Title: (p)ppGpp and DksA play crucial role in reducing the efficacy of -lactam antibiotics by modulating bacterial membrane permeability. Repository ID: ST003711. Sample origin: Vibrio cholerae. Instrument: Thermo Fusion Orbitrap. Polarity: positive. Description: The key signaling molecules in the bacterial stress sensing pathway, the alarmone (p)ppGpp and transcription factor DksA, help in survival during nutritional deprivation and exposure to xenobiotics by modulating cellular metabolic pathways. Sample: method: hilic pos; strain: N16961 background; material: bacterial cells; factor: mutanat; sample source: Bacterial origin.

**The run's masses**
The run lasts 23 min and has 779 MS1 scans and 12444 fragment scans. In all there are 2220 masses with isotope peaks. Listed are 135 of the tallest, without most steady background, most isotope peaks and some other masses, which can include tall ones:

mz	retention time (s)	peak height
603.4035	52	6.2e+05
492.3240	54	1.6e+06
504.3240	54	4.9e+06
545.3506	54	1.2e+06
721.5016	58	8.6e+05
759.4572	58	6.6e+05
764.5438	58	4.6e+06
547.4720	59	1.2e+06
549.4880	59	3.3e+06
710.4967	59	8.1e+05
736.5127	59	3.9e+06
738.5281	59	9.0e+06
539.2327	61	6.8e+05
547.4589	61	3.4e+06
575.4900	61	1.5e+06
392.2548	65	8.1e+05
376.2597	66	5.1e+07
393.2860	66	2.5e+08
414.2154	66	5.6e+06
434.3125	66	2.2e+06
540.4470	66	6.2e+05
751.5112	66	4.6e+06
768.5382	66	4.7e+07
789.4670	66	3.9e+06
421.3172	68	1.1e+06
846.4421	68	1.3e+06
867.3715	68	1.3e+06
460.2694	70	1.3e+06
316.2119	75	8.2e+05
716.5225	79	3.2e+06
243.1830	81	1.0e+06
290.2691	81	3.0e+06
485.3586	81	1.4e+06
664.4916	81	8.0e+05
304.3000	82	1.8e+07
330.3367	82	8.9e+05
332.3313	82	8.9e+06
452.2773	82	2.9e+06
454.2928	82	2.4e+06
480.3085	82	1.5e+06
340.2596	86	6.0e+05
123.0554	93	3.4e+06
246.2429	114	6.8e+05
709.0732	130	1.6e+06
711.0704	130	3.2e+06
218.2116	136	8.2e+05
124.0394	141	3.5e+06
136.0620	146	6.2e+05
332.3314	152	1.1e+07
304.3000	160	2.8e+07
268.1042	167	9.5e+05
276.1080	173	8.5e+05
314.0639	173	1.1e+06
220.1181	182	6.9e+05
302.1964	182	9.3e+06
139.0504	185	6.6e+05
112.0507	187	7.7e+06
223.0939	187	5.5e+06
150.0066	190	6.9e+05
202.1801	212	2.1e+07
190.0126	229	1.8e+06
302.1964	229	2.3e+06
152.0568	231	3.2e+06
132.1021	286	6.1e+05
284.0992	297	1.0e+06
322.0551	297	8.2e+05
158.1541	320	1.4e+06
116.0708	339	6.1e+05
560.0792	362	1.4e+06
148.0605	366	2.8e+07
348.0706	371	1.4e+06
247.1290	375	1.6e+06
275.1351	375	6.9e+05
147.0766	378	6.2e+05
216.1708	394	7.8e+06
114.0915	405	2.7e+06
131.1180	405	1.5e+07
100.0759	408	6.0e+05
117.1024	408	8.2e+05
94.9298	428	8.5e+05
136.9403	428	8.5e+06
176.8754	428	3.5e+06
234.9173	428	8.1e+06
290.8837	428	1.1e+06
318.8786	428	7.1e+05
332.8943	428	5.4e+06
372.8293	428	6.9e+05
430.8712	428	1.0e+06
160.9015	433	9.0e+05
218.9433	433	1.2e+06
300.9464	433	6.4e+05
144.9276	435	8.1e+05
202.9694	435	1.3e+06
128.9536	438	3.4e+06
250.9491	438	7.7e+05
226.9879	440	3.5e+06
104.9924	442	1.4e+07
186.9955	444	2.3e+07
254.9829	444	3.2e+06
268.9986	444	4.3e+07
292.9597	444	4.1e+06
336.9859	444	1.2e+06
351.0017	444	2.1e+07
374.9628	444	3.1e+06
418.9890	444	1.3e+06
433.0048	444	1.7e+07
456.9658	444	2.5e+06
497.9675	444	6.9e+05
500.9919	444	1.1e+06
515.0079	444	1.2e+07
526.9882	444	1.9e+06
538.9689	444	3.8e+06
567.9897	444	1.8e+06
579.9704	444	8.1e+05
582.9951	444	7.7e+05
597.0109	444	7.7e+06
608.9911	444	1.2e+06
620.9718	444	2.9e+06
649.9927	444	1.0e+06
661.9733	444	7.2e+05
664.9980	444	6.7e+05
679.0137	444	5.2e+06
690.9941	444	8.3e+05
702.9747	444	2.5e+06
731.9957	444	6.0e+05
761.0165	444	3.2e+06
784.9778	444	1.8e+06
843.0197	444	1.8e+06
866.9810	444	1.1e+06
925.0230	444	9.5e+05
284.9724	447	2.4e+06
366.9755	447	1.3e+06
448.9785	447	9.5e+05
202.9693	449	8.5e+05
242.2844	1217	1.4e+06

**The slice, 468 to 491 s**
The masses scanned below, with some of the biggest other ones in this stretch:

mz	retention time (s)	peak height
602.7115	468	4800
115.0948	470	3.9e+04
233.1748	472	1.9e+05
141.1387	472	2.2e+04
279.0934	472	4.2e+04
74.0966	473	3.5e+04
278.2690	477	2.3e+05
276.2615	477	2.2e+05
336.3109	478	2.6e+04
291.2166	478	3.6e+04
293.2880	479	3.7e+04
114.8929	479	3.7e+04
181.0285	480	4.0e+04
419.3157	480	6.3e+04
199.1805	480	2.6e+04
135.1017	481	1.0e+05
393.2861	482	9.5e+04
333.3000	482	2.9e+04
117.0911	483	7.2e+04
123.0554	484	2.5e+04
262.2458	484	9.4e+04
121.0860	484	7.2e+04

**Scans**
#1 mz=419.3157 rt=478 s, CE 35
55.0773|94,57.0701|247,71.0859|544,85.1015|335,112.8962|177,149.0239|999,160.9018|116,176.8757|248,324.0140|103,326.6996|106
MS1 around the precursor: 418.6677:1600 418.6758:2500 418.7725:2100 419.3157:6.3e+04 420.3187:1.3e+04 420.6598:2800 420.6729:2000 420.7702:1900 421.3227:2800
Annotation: Ranked ion formulas (unconfirmed): C26H43O4+ 0.72. If right, neutral C26H42O4, [M+H]+. Assuming C26H43O4+: fragments: 149.0239 C8H5O3+, 85.1015 C6H13+, 71.0859 C5H11+, 57.0701 C4H9+. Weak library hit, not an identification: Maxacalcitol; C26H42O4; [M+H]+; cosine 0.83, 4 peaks.

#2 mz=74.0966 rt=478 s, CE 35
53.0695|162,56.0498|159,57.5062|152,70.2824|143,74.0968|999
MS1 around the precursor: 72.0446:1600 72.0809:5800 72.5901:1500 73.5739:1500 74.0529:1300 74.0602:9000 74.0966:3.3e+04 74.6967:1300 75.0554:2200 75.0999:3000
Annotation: Ion formula C4H12N+; adduct and structure open. This scan alone may not settle the call.

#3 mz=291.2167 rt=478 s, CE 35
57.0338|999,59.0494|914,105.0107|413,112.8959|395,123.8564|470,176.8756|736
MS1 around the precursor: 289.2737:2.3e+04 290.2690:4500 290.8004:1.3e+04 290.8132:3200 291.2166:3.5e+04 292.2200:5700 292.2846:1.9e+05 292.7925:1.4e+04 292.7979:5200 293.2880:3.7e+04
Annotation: Best ion formula, uncertain: C15H31O5+. Some main peaks are unassigned, so the spectrum may be mixed.

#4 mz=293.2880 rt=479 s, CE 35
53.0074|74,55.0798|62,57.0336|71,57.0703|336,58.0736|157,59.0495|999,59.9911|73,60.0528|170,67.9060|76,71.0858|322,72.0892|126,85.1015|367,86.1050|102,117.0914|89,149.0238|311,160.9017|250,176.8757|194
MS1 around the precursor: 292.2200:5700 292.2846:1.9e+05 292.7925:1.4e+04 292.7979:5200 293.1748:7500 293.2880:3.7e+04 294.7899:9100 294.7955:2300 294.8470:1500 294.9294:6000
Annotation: C16H38NO3+; most likely C16H34O3 as [M+NH4]+. No structure assigned. What was isolated is the M+1 isotope of that ion.

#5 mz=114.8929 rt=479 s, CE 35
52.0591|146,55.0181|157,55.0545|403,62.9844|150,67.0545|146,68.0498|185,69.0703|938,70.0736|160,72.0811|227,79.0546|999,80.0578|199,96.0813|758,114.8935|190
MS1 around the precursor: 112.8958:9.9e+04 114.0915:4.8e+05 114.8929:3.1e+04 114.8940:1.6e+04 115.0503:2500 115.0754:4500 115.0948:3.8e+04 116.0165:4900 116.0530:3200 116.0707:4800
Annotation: Not annotated. The spectrum may be mixed.

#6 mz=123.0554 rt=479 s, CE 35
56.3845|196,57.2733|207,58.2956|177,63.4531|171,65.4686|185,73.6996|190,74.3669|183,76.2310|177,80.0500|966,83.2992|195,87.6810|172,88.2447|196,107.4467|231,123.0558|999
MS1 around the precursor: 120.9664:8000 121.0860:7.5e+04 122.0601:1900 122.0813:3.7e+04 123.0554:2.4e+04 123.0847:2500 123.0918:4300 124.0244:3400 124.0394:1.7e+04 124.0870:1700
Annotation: Ion formula C6H7N2O+; adduct and structure open. This scan alone may not settle the call. Some main peaks are unassigned, so the spectrum may be mixed.

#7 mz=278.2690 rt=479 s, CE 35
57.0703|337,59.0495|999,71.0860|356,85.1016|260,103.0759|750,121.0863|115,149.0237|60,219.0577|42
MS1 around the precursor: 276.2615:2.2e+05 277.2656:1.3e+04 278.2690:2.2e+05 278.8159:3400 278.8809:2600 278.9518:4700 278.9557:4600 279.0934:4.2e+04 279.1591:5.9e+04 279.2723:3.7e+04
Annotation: [M+NH4]+ of C15H32O3; a weak lead is 1-[2-(2-methoxyethoxy)ethoxy]decane, CCCCCCCCCCOCCOCCOC or something close to it.
Fragment ions:
  m/z 57.0703 C4H9+
  m/z 59.0495 C3H7O+
  m/z 71.0860 C5H11+
  m/z 85.1016 C6H13+
  m/z 103.0759 C5H11O2+
  m/z 121.0863 C5H13O3+

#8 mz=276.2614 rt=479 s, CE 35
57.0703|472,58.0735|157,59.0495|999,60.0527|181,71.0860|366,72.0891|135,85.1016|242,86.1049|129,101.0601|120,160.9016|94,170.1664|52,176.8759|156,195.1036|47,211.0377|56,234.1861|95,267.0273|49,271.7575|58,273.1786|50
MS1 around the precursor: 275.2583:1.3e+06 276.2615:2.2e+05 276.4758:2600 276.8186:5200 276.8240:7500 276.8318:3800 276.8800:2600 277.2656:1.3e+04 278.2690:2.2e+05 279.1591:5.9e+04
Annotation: C16H35O3+; most likely C16H34O3 as [M+H]+. No structure assigned. What was isolated is the M+1 isotope of that ion.

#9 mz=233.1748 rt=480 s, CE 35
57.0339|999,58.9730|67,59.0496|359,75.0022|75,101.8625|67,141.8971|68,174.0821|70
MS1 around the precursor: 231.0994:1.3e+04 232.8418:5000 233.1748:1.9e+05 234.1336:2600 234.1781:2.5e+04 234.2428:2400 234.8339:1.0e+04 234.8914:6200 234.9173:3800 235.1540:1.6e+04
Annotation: Best ion formula, uncertain: C12H25O4+.
Fragment ions:
  m/z 57.0339 C3H5O+
  m/z 59.0496 C3H7O+
Structure candidates, most likely first:
  CC=COC(C)COCC(C)OCC(C)O as [M+H]+ (in silico) (0.05)
  CC=COCC(C)OCC(C)OCC(C)O as [M+H]+ (0.05)
  Tetrapropylene glycol, CC(O)COC(C)COC(C)COC(C)CO as [M+H-H2O]+ (0.04)
  3-[3-(3-prop-2-enoxypropoxy)propoxy]propan-1-ol, C=CCOCCCOCCCOCCCO as [M+H]+ (0.03)
  not listed (0.83)

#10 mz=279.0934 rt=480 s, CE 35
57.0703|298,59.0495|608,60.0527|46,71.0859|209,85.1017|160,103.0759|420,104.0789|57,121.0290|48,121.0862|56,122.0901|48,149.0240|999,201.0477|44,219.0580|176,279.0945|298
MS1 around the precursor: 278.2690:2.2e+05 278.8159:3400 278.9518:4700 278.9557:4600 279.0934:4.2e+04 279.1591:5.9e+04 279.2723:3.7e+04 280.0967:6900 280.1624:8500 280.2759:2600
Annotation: Best ion formula, uncertain: C18H16OP+. Some main peaks are unassigned, so the spectrum may be mixed. The spectrum may be mixed.

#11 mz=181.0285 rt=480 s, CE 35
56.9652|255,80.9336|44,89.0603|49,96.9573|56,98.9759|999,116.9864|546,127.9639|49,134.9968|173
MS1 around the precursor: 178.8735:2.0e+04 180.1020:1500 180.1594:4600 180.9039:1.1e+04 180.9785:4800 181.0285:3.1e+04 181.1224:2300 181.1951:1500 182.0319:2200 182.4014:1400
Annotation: Likely inorganic or metal-containing ion.

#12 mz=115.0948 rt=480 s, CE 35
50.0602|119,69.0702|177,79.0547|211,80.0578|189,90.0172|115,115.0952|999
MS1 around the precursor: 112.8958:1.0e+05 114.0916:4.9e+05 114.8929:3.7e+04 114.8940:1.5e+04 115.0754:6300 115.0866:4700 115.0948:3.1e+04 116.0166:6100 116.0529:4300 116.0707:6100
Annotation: Ion formula C6H12NO+; adduct and structure open. What was isolated is the M+1 isotope of that ion. The spectrum may be mixed.

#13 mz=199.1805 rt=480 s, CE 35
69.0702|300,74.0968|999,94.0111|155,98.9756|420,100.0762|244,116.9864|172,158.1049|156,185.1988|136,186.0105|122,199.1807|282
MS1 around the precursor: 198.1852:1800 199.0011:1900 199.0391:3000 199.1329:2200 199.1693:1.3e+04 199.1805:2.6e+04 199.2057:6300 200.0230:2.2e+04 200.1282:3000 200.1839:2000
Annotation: C11H23N2O+; most likely C11H22N2O as [M+H]+. No structure assigned. The spectrum may be mixed.
Fragment ions:
  m/z 69.0702 C5H9+
  m/z 74.0968 C4H12N+
  m/z 100.0762 C5H10NO+ loss of C6H13N
  m/z 199.1807 precursor
Structure candidates for C11H22N2O [M+H]+, most likely first:
  3-cyclohexyl-1,1-diethylurea, CCN(CC)C(=O)NC1CCCCC1 (0.30)
  not listed (0.70)

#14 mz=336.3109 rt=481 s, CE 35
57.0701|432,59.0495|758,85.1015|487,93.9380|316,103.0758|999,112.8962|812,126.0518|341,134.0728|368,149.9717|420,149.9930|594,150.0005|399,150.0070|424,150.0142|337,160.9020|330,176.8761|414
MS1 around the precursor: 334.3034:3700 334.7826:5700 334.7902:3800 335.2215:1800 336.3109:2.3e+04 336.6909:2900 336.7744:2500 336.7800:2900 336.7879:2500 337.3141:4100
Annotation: Best ion formula, uncertain: C18H42NO4+. Some main peaks are unassigned, so the spectrum may be mixed.

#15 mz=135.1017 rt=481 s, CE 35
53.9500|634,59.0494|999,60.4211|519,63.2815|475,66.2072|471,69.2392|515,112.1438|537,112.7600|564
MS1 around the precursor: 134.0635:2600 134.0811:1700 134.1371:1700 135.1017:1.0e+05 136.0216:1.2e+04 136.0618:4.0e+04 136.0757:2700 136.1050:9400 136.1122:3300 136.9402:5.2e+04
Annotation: C6H15O3+; most likely C6H14O3 as [M+H]+. No structure assigned. Some main peaks are unassigned, so the spectrum may be mixed.

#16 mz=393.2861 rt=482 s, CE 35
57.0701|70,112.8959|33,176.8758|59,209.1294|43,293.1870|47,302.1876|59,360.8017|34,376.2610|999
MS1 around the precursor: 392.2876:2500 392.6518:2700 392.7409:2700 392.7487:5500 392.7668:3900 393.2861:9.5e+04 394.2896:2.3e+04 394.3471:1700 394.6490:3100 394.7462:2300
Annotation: [M+NH4]+ of C21H33N3O3; a weak lead is CC(C)(C)C(=O)Nc1cc(NC(=O)C(C)(C)C)cc(NC(=O)C(C)(C)C)c1 or something close to it. Class: Benzene and substituted derivatives.
Fragment ions:
  m/z 57.0701 C4H9+
  m/z 209.1294 C11H17N2O2+
  m/z 293.1870 C16H25N2O3+
  m/z 376.2610 C21H34N3O3+ loss of NH3
Structure candidates for C21H33N3O3 [M+NH4]+, most likely first:
  CC(C)(C)C(=O)Nc1cc(NC(=O)C(C)(C)C)cc(NC(=O)C(C)(C)C)c1 (0.43)
  not listed (0.57)

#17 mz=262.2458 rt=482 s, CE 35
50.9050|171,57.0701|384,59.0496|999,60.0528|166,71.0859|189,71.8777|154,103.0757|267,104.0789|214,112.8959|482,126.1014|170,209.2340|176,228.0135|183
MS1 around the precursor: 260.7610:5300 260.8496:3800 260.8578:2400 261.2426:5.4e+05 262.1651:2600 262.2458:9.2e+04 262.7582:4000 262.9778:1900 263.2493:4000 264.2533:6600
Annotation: C15H33O3+; most likely C15H32O3 as [M+H]+. No structure assigned. What was isolated is the M+1 isotope of that ion.

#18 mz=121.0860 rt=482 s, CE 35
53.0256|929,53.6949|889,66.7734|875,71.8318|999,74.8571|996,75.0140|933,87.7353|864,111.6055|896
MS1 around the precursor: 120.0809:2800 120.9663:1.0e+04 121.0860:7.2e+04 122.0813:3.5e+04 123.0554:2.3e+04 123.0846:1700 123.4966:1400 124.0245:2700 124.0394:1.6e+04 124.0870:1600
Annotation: Best ion formula, uncertain: C5H13O3+. This scan alone may not settle the call. Some main peaks are unassigned, so the spectrum may be mixed.

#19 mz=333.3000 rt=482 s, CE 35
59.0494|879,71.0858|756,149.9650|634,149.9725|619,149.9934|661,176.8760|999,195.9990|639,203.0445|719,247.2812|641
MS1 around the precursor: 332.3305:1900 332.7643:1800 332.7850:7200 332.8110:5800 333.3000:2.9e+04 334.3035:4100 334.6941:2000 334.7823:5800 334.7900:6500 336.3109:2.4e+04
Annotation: Best ion formula, uncertain: C19H41O4+. This scan alone may not settle the call. Some main peaks are unassigned, so the spectrum may be mixed.

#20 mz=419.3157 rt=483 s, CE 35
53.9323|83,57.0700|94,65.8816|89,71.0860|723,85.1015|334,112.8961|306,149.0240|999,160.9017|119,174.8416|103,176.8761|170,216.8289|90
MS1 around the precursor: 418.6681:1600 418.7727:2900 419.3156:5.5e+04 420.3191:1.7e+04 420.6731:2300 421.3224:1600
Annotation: Ranked ion formulas (unconfirmed): C26H43O4+ 0.67. If right, neutral C26H42O4, [M+H]+. Assuming C26H43O4+: peaks explained: 149.0240 C8H5O3+, 85.1015 C6H13+, 71.0860 C5H11+, 57.0700 C4H9+. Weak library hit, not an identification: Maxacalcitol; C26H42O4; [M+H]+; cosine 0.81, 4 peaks.

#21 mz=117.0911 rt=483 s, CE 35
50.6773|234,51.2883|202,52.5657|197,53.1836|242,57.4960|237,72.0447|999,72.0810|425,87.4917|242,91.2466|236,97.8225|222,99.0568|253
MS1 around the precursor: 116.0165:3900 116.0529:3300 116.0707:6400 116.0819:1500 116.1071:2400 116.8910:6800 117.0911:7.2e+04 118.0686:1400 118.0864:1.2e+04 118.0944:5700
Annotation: Best ion formula, uncertain: C6H13O2+. Some main peaks are unassigned, so the spectrum may be mixed.

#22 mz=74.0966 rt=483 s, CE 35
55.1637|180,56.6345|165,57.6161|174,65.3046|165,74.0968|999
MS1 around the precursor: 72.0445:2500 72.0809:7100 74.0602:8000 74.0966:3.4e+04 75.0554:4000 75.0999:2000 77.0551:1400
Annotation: Ion formula C4H12N+; adduct and structure open. This scan alone may not settle the call.

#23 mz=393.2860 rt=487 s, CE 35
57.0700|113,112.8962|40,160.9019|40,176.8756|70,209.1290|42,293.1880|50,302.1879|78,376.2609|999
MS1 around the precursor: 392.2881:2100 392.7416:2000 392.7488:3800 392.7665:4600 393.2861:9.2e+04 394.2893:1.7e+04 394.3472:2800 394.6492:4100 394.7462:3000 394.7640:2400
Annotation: [M+NH4]+ of C21H33N3O3; a weak lead is CC(C)(C)C(=O)Nc1cc(NC(=O)C(C)(C)C)cc(NC(=O)C(C)(C)C)c1 or something close to it.
Fragment ions:
  m/z 57.0700 C4H9+
  m/z 209.1290 C11H17N2O2+
  m/z 293.1880 C16H25N2O3+
  m/z 376.2609 C21H34N3O3+ loss of NH3
Structure candidates for C21H33N3O3 [M+NH4]+, most likely first:
  CC(C)(C)C(=O)Nc1cc(NC(=O)C(C)(C)C)cc(NC(=O)C(C)(C)C)c1 (0.42)
  not listed (0.58)

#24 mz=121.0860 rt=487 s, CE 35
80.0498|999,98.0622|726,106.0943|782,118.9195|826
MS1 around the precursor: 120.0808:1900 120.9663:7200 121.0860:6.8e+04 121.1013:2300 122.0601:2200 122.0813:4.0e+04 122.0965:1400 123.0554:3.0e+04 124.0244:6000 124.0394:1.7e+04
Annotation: C5H13O3+; most likely C5H12O3 as [M+H]+. No structure assigned. Some main peaks are unassigned, so the spectrum may be mixed.

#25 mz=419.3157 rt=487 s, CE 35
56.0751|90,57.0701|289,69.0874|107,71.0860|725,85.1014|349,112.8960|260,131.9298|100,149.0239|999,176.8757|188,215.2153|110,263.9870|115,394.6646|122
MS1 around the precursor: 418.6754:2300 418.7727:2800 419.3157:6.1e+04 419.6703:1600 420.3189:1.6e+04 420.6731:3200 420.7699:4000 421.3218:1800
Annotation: Ranked ion formulas (unconfirmed): C26H43O4+ 0.77. If right, neutral C26H42O4, [M+H]+. Assuming C26H43O4+: fragment formulas: 149.0239 C8H5O3+, 85.1014 C6H13+, 71.0860 C5H11+, 57.0701 C4H9+.

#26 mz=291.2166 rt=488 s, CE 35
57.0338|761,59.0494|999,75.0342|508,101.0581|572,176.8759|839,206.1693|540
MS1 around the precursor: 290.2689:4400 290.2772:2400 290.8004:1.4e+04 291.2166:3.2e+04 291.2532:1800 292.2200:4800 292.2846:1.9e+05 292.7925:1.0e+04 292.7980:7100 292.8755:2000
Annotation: Best ion formula, uncertain: C15H31O5+. This scan alone may not settle the call. Some main peaks are unassigned, so the spectrum may be mixed.

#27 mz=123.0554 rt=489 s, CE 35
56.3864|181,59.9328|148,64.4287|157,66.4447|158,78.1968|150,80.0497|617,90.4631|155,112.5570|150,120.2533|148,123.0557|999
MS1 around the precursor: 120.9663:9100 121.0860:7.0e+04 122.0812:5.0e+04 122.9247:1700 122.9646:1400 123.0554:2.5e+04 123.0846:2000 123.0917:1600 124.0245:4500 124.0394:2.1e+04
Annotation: Ion formula C6H7N2O+; adduct and structure open. This scan alone may not settle the call.

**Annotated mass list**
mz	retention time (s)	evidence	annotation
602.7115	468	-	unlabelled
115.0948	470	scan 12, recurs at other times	perhaps an isotope peak of C6H12NO+ (perhaps background, or a peak's tail)
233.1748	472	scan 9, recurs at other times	tentatively C12H25O4+ (perhaps background, or a peak's tail)
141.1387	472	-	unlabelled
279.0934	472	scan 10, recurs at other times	tentatively C18H16OP+ (the spectrum may be mixed) (perhaps background, or a peak's tail)
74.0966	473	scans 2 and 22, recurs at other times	probably C4H12N+ (perhaps background, or a peak's tail)
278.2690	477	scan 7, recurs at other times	tentatively 1-[2-(2-methoxyethoxy)ethoxy]decane or an isomer, C15H32O3 [M+NH4]+, usually a lab contaminant (perhaps background, or a peak's tail)
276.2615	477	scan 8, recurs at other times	perhaps an isotope peak of C16H35O3+ (perhaps background, or a peak's tail)
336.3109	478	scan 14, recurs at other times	tentatively C18H42NO4+ (the spectrum may be mixed) (perhaps background, or a peak's tail)
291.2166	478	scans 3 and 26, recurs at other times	tentatively C15H31O5+ (the spectrum may be mixed) (perhaps background, or a peak's tail)
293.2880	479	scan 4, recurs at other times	perhaps an isotope peak of C16H38NO3+ (perhaps background, or a peak's tail)
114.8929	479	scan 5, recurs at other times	unlabelled (perhaps background, or a peak's tail)
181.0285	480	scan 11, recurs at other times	probably an inorganic or metal-containing ion (perhaps background, or a peak's tail)
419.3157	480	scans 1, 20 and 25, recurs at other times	unlabelled (perhaps background, or a peak's tail)
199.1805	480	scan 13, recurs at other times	probably C11H22N2O [M+H]+ (the spectrum may be mixed) (perhaps background, or a peak's tail)
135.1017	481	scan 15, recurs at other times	probably C6H14O3 [M+H]+ (the spectrum may be mixed) (perhaps background, or a peak's tail)
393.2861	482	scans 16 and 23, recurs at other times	tentatively CC(C)(C)C(=O)Nc1cc(NC(=O)C(C)(C)C)cc(NC(=O)C(C)(C)C)c1 or an isomer, C21H33N3O3 [M+NH4]+, usually a lab contaminant (perhaps background, or a peak's tail)
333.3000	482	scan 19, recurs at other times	tentatively C19H41O4+ (the spectrum may be mixed) (perhaps background, or a peak's tail)
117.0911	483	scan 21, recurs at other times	tentatively C6H13O2+ (the spectrum may be mixed) (perhaps background, or a peak's tail)
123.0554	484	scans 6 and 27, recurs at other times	probably C6H7N2O+ (the spectrum may be mixed) (perhaps background, or a peak's tail)
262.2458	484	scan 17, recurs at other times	perhaps an isotope peak of C15H33O3+ (perhaps background, or a peak's tail)
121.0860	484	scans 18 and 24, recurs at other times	probably C5H12O3 [M+H]+ (the spectrum may be mixed) (perhaps background, or a peak's tail)